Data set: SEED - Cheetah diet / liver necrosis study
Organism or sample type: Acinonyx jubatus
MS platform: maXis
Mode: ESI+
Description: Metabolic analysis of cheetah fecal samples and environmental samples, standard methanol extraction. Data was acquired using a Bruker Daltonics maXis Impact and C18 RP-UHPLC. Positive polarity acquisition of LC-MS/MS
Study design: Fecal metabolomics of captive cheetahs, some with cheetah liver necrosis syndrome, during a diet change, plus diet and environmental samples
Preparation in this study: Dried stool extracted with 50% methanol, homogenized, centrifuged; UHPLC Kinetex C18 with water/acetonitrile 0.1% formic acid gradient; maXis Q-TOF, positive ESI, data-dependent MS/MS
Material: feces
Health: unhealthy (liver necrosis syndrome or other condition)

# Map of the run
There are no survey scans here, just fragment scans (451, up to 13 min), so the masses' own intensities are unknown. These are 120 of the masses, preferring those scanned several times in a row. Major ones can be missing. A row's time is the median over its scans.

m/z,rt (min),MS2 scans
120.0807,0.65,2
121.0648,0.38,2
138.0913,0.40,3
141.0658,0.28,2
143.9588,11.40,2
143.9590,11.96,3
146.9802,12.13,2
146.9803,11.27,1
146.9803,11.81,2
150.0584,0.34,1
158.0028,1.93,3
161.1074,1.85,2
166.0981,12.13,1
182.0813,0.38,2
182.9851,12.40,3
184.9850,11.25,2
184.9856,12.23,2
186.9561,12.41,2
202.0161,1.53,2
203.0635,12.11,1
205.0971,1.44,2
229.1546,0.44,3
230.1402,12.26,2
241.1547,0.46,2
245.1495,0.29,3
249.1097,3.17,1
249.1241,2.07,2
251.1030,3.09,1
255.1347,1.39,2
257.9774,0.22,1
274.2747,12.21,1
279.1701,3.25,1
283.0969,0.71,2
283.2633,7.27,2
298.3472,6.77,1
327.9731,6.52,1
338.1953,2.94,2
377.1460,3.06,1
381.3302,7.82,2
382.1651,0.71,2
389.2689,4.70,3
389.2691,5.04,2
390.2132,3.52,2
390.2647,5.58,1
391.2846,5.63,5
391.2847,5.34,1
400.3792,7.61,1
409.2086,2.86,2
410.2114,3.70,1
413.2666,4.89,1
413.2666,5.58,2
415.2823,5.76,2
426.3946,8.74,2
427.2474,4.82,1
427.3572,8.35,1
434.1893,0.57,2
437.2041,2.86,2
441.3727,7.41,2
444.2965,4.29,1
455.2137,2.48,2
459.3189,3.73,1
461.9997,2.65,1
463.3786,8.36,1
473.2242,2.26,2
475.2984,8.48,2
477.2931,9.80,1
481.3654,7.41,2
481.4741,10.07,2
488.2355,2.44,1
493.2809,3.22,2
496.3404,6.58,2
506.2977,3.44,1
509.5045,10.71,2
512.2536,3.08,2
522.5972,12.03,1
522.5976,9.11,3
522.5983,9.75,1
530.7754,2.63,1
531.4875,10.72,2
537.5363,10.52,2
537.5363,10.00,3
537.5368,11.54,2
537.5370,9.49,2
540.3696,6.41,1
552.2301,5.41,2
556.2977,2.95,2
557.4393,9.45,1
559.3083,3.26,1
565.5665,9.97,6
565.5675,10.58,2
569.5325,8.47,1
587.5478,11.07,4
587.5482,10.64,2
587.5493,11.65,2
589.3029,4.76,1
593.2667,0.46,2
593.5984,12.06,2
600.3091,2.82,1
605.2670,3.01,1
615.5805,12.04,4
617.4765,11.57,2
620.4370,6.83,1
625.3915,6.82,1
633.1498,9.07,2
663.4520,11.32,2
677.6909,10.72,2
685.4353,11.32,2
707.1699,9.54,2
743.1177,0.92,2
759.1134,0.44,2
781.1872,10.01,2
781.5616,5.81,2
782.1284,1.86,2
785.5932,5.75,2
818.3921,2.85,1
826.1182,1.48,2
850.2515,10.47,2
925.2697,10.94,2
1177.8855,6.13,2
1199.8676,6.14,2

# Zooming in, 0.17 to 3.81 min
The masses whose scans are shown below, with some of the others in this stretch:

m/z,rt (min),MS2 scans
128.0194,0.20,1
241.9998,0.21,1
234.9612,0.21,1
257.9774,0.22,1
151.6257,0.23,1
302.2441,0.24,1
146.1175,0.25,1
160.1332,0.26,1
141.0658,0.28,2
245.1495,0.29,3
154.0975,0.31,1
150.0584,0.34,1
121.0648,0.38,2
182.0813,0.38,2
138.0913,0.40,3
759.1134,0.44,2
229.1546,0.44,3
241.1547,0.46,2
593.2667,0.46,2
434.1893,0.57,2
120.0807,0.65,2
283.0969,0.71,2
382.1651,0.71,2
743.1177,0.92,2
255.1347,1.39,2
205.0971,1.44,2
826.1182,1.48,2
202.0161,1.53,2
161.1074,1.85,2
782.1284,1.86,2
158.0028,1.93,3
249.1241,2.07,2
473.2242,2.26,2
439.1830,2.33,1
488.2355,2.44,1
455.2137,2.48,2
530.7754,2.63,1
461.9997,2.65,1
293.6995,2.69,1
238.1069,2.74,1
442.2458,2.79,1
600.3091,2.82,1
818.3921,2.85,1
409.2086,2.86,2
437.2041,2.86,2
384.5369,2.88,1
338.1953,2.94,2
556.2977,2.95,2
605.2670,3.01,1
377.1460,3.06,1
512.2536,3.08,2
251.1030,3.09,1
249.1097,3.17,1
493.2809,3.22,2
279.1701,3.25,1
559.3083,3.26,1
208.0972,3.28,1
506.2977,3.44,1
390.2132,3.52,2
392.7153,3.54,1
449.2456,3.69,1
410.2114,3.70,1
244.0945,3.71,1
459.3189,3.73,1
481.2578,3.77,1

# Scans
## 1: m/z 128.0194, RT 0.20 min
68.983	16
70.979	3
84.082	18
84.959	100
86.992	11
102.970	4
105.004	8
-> Reads as inorganic or metal-containing ion. Estimated probability 0.80.

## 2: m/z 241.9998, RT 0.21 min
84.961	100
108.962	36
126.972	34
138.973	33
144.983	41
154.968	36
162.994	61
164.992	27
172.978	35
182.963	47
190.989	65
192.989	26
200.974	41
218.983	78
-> Reads as inorganic or metal-containing ion. Estimated probability 0.80.

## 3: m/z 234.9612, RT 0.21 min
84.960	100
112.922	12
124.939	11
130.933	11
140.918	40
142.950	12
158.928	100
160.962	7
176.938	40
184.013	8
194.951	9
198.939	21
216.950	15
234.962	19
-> Reads as inorganic or metal-containing ion. Estimated probability 0.80.

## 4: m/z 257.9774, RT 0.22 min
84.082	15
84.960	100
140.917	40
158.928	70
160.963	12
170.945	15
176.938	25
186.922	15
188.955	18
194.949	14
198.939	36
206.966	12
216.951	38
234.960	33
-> Reads as inorganic or metal-containing ion. Estimated probability 0.80.

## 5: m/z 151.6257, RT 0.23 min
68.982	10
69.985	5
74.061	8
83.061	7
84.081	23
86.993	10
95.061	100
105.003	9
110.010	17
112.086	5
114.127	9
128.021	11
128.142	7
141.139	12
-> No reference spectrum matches. No confident formula.

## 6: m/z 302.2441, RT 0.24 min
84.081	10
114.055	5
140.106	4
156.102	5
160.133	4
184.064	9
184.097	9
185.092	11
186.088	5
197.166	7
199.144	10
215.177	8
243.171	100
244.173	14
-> Assigned ions: 243.171 C12H23N2O3+, 199.144 C10H19N2O2+, 114.055 C5H8NO2+, 84.081 C5H10N+. Tentative composition C15H32N3O3+. Estimated probability 0.77.

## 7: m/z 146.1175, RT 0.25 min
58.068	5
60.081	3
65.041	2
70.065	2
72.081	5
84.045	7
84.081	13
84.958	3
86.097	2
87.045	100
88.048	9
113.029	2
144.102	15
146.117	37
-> [M]+ of C7H16NO2; best candidate, uncertain: Acetylcholine, CC(=O)OCC[N+](C)(C)C. Estimated probability 0.57.
Structure candidates for C7H16NO2 [M]+, most likely first: Acetylcholine, CC(=O)OCC[N+](C)(C)C: 0.57 | Deoxycarnitine, C[N+](C)(C)CCCC(=O)O: 0.09 | something else: 0.34

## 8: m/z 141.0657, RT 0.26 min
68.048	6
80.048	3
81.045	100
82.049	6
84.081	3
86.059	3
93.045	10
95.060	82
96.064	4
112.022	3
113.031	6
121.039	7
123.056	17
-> Peaks explained: 123.056 C6H7N2O+, 95.060 C5H7N2+, 81.045 C4H5N2+. Likely imidazole propionate, O=C(O)CCc1c[nH]cn1 (C6H8N2O2, [M+H]+). Estimated probability 0.70.
Structure candidates for C6H8N2O2 [M+H]+, most likely first: imidazole propionate, O=C(O)CCc1c[nH]cn1: 0.70 | something else: 0.30

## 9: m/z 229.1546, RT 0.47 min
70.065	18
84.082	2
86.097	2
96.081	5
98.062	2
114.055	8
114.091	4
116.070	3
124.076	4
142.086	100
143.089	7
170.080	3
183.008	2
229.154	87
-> Fragments: 142.086 C7H12NO2+, 70.065 C4H8N+. [M]+ of C11H21N2O3; best candidate, uncertain: Tmap, CC(C(=O)N1CCCC1C(=O)[O-])[N+](C)(C)C. Estimated probability 0.68.
Structure candidates, most likely first: Tmap, CC(C(=O)N1CCCC1C(=O)[O-])[N+](C)(C)C as [M]+: 0.68 | C[N+](C)(C)CCC(=O)N1CCCC1C(=O)O as [M]+ (in silico): 0.03 | something else: 0.29

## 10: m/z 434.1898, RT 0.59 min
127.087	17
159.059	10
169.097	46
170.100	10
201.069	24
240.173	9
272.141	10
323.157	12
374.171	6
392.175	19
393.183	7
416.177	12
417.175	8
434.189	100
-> Ion C17H32N5O4S2+, likely [M+H]+ of C17H31N5O4S2; structure open. This scan alone may not settle the call. Estimated probability 0.81.

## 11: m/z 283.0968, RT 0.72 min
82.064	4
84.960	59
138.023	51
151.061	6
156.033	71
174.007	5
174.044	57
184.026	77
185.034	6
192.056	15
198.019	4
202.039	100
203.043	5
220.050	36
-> Likely calcium adduct ion: CaC11H19N2O4+. Estimated probability 0.78.

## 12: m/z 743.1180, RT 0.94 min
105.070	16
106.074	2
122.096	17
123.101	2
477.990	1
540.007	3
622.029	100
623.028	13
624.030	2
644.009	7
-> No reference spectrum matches. No confident formula. Low-mass fragments fit 122.096 C8H12N+, 105.070 C8H9+.

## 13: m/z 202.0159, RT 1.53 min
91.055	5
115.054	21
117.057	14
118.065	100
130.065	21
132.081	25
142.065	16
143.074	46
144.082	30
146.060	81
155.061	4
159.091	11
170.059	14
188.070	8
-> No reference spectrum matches. No confident formula.

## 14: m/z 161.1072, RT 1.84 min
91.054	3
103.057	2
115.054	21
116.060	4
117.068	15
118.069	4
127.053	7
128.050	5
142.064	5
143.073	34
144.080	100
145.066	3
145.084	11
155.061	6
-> Assigned ions: 144.080 C10H10N+, 115.054 C9H7+. Likely Tryptamine, NCCc1c[nH]c2ccccc12 (C10H12N2, [M+H]+). Estimated probability 0.83.
Structure candidates for C10H12N2 [M+H]+, most likely first: Tryptamine, NCCc1c[nH]c2ccccc12: 0.83 | something else: 0.17

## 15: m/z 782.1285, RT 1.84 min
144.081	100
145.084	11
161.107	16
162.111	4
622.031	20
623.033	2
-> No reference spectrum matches. No confident formula. Low-mass fragments fit 161.107 C10H13N2+, 144.081 C10H10N+.

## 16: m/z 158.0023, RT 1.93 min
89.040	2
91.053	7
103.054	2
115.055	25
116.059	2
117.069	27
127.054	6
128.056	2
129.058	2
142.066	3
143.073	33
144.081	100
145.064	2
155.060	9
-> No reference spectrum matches. No confident formula.

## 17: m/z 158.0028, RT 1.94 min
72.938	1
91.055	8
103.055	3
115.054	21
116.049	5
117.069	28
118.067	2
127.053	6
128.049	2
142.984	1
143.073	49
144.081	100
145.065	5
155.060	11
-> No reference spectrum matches. No confident formula.

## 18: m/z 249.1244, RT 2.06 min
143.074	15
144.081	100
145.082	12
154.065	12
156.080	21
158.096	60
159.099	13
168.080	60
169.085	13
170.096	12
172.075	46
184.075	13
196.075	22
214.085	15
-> Assigned product ions: 196.075 C13H10NO+, 168.080 C12H10N+, 158.096 C11H12N+, 144.081 C10H10N+. Ion C13H17N2O3+, likely [M+H]+ of C13H16N2O3; structure open. Estimated probability 0.82.
Structure candidates for C13H16N2O3 [M+H]+, most likely first: 2-amino-3-[2-(2-hydroxyethyl)-1H-indol-3-yl]propanoic acid, NC(Cc1c(CCO)[nH]c2ccccc12)C(=O)O: 0.26 | NC(CC12COCC1Nc1ccccc12)C(=O)O: 0.06 | NC(CC12CCOC1Nc1ccccc12)C(=O)O: 0.04 | NC(CC12OCCC1Nc1ccccc12)C(=O)O: 0.04 | something else: 0.60

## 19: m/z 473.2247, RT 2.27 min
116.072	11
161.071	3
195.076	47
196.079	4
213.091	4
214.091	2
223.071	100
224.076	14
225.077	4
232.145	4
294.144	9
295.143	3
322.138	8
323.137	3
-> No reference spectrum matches. Tentative formulas, best first: C20H33N4O9+, score 0.15.

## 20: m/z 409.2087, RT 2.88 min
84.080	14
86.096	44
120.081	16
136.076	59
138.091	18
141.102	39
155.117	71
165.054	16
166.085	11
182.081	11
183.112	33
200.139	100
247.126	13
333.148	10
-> Peaks explained: 200.139 C9H18N3O2+, 155.117 C8H15N2O+, 141.102 C7H13N2O+, 138.091 C8H12NO+, 136.076 C8H10NO+, 86.096 C5H12N+. [M+H]+ of C19H28N4O6; a weak lead is Asn-Leu-Tyr, CC(C)CC(NC(=O)C(N)CC(N)=O)C(=O)NC(Cc1ccc(O)cc1)C(=O)O or something close to it. Estimated probability 0.52.
Structure candidates for C19H28N4O6 [M+H]+, most likely first: Asn-Leu-Tyr, CC(C)CC(NC(=O)C(N)CC(N)=O)C(=O)NC(Cc1ccc(O)cc1)C(=O)O: 0.42 | Asn-Ile-Tyr, CCC(C)C(NC(=O)C(N)CC(N)=O)C(=O)NC(Cc1ccc(O)cc1)C(=O)O: 0.10 | something else: 0.48

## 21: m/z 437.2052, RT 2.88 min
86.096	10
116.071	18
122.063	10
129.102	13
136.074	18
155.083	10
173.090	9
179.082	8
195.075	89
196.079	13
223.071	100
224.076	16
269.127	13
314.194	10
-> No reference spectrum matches. No confident formula. Low-mass fragments fit 116.071 C5H10NO2+, 86.096 C5H12N+.

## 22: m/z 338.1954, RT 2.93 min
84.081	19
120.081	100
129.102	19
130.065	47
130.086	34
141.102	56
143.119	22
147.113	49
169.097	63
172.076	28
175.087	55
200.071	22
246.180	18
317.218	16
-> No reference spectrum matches. No confident formula. Low-mass fragments fit 147.113 C6H15N2O2+, 141.102 C7H13N2O+, 130.086 C6H12NO2+, 130.065 C9H8N+, 120.081 C8H10N+. Commonly read as 130.065 (indole methylene), 120.081 (phenylalanine immonium), though other structures fit.

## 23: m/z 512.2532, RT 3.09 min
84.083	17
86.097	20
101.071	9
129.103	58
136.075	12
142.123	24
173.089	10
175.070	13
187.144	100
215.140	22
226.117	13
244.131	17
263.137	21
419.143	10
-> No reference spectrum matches. No confident formula. Low-mass fragments fit 142.123 C8H16NO+, 136.075 C8H10NO+, 129.103 C6H13N2O+, 101.071 C4H9N2O+.

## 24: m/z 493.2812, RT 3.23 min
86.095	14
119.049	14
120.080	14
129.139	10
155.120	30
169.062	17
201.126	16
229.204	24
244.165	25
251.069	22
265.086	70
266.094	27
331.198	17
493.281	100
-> Ion C28H37N4O4+, likely [M+H]+ of C28H36N4O4; structure open. This scan alone may not settle the call. Estimated probability 0.87.
Structure candidates for C28H36N4O4 [M+H]+, most likely first: O=C1C2c3cc(ccc3OC2c2ccc(O)cc2)C2CC(O)=NCCCN1CCCCNCCCN2: 0.22 | O=C1CC2NCCCNCCCCN(CCCN1)C(=O)C=Cc1ccc(O)c(c1)Oc1ccc2cc1: 0.12 | O=C1CC2NCCCNCCCCN(CCCN1)C(=O)C1c3c(cccc32)OC1c1ccc(O)cc1: 0.12 | something else: 0.54

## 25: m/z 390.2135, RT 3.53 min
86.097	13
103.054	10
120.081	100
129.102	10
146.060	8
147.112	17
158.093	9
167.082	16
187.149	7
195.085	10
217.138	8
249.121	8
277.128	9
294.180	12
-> Fragment formulas: 167.082 C8H11N2O2+, 147.112 C6H15N2O2+, 120.081 C8H10N+, 86.097 C5H12N+. Tentative composition C19H28N5O4+. Estimated probability 0.68.

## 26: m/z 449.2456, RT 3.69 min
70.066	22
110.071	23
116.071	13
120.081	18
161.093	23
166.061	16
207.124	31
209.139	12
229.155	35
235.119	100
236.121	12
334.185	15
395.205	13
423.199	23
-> Likely magnesium adduct ion: MgC17H37N4O8+. Estimated probability 0.81.

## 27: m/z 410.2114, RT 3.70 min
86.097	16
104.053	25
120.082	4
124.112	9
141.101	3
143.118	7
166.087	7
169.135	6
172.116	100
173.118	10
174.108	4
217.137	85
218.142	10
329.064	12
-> Peaks explained: 217.137 C10H21N2OS+, 172.116 C9H18NS+. Ion C20H32N3O4S+, likely [M+H]+ of C20H31N3O4S; structure open. Estimated probability 0.99. Likely class: Polypeptides.

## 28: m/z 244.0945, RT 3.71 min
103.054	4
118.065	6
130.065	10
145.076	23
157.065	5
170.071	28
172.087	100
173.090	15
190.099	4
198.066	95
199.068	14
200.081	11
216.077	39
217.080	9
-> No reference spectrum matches. No confident formula. Low-mass fragments fit 172.087 C10H10N3+, 170.071 C10H8N3+, 130.065 C9H8N+, 118.065 C8H8N+.

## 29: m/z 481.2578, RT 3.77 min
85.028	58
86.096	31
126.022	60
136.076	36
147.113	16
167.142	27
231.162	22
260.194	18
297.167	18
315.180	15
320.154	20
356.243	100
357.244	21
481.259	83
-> Ion C21H41N2O8S+, likely [M+H]+ of C21H40N2O8S; structure open. This scan alone may not settle the call. Estimated probability 0.88.
Structure candidates for C21H40N2O8S [M+H]+, most likely first: C[N+](C)(C)CC(CC(=O)[O-])OC(=O)CCCCCCCCCCC(=O)NCCS(=O)(=O)O (in silico): 0.18 | something else: 0.82

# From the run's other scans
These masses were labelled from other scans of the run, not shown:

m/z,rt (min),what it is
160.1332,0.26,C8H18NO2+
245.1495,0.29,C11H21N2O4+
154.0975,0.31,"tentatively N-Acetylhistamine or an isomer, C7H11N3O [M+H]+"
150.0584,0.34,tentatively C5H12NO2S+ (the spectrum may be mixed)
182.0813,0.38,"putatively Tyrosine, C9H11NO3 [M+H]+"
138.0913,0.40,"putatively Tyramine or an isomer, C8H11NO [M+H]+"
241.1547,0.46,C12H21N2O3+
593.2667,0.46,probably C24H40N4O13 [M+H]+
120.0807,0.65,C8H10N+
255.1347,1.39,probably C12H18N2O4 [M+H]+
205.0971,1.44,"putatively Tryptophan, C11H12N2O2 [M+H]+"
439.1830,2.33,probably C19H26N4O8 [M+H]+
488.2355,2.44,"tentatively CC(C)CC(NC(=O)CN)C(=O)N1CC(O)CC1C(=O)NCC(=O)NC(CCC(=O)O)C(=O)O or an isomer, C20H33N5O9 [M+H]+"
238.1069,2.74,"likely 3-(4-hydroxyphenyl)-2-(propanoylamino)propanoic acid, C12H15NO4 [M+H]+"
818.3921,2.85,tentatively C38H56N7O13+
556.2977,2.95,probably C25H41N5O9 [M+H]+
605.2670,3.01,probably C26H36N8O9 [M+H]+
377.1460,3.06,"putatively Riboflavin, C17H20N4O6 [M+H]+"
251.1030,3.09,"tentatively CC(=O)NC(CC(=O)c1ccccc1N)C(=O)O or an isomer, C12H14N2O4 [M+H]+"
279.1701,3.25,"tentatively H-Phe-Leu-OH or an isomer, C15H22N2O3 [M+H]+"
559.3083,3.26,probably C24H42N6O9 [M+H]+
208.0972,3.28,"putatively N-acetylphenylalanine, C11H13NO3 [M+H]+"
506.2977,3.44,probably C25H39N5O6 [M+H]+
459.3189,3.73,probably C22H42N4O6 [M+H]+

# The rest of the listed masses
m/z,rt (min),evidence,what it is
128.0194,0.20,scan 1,probably an inorganic or metal-containing ion
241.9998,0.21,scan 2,probably an inorganic or metal-containing ion
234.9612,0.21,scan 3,probably an inorganic or metal-containing ion
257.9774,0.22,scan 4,probably an inorganic or metal-containing ion
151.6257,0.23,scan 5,unlabelled
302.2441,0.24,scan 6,tentatively C15H32N3O3+
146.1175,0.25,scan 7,"tentatively Acetylcholine, C7H16NO2 [M]+"
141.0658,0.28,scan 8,"likely imidazole propionate, C6H8N2O2 [M+H]+"
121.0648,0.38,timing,probably [M+H-NH3]+ of the molecule that gives 138.0913 (putatively Tyramine or an isomer)
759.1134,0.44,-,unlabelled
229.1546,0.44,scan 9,"tentatively Tmap, C11H21N2O3 [M]+"
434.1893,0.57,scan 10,probably C17H31N5O4S2 [M+H]+
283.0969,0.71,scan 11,probably a calcium adduct ion
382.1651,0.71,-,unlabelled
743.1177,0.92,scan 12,unlabelled
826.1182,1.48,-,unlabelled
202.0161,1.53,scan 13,unlabelled
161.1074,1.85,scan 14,"likely Tryptamine, C10H12N2 [M+H]+"
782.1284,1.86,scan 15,unlabelled
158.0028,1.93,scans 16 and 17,unlabelled
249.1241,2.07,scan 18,probably C13H16N2O3 [M+H]+
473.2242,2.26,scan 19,unlabelled
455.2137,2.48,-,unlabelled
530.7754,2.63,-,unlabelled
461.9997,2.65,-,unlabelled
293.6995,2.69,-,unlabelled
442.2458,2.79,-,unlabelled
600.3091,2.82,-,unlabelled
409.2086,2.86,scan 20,"tentatively Asn-Leu-Tyr or an isomer, C19H28N4O6 [M+H]+"
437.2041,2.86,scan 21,unlabelled
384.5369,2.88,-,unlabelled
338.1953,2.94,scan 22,unlabelled
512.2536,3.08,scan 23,unlabelled
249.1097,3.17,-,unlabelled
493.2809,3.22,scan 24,probably C28H36N4O4 [M+H]+
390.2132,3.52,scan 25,tentatively C19H28N5O4+
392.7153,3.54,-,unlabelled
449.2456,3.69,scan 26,probably a magnesium adduct ion
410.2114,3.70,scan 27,probably C20H31N3O4S [M+H]+
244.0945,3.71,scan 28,unlabelled
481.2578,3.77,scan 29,probably C21H40N2O8S [M+H]+

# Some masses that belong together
- At 0.40 min, 2 masses probably come from one molecule, putatively Tyramine or an isomer (C8H11NO): 138.0913 [M+H]+ and 121.0648 [M+H-NH3]+.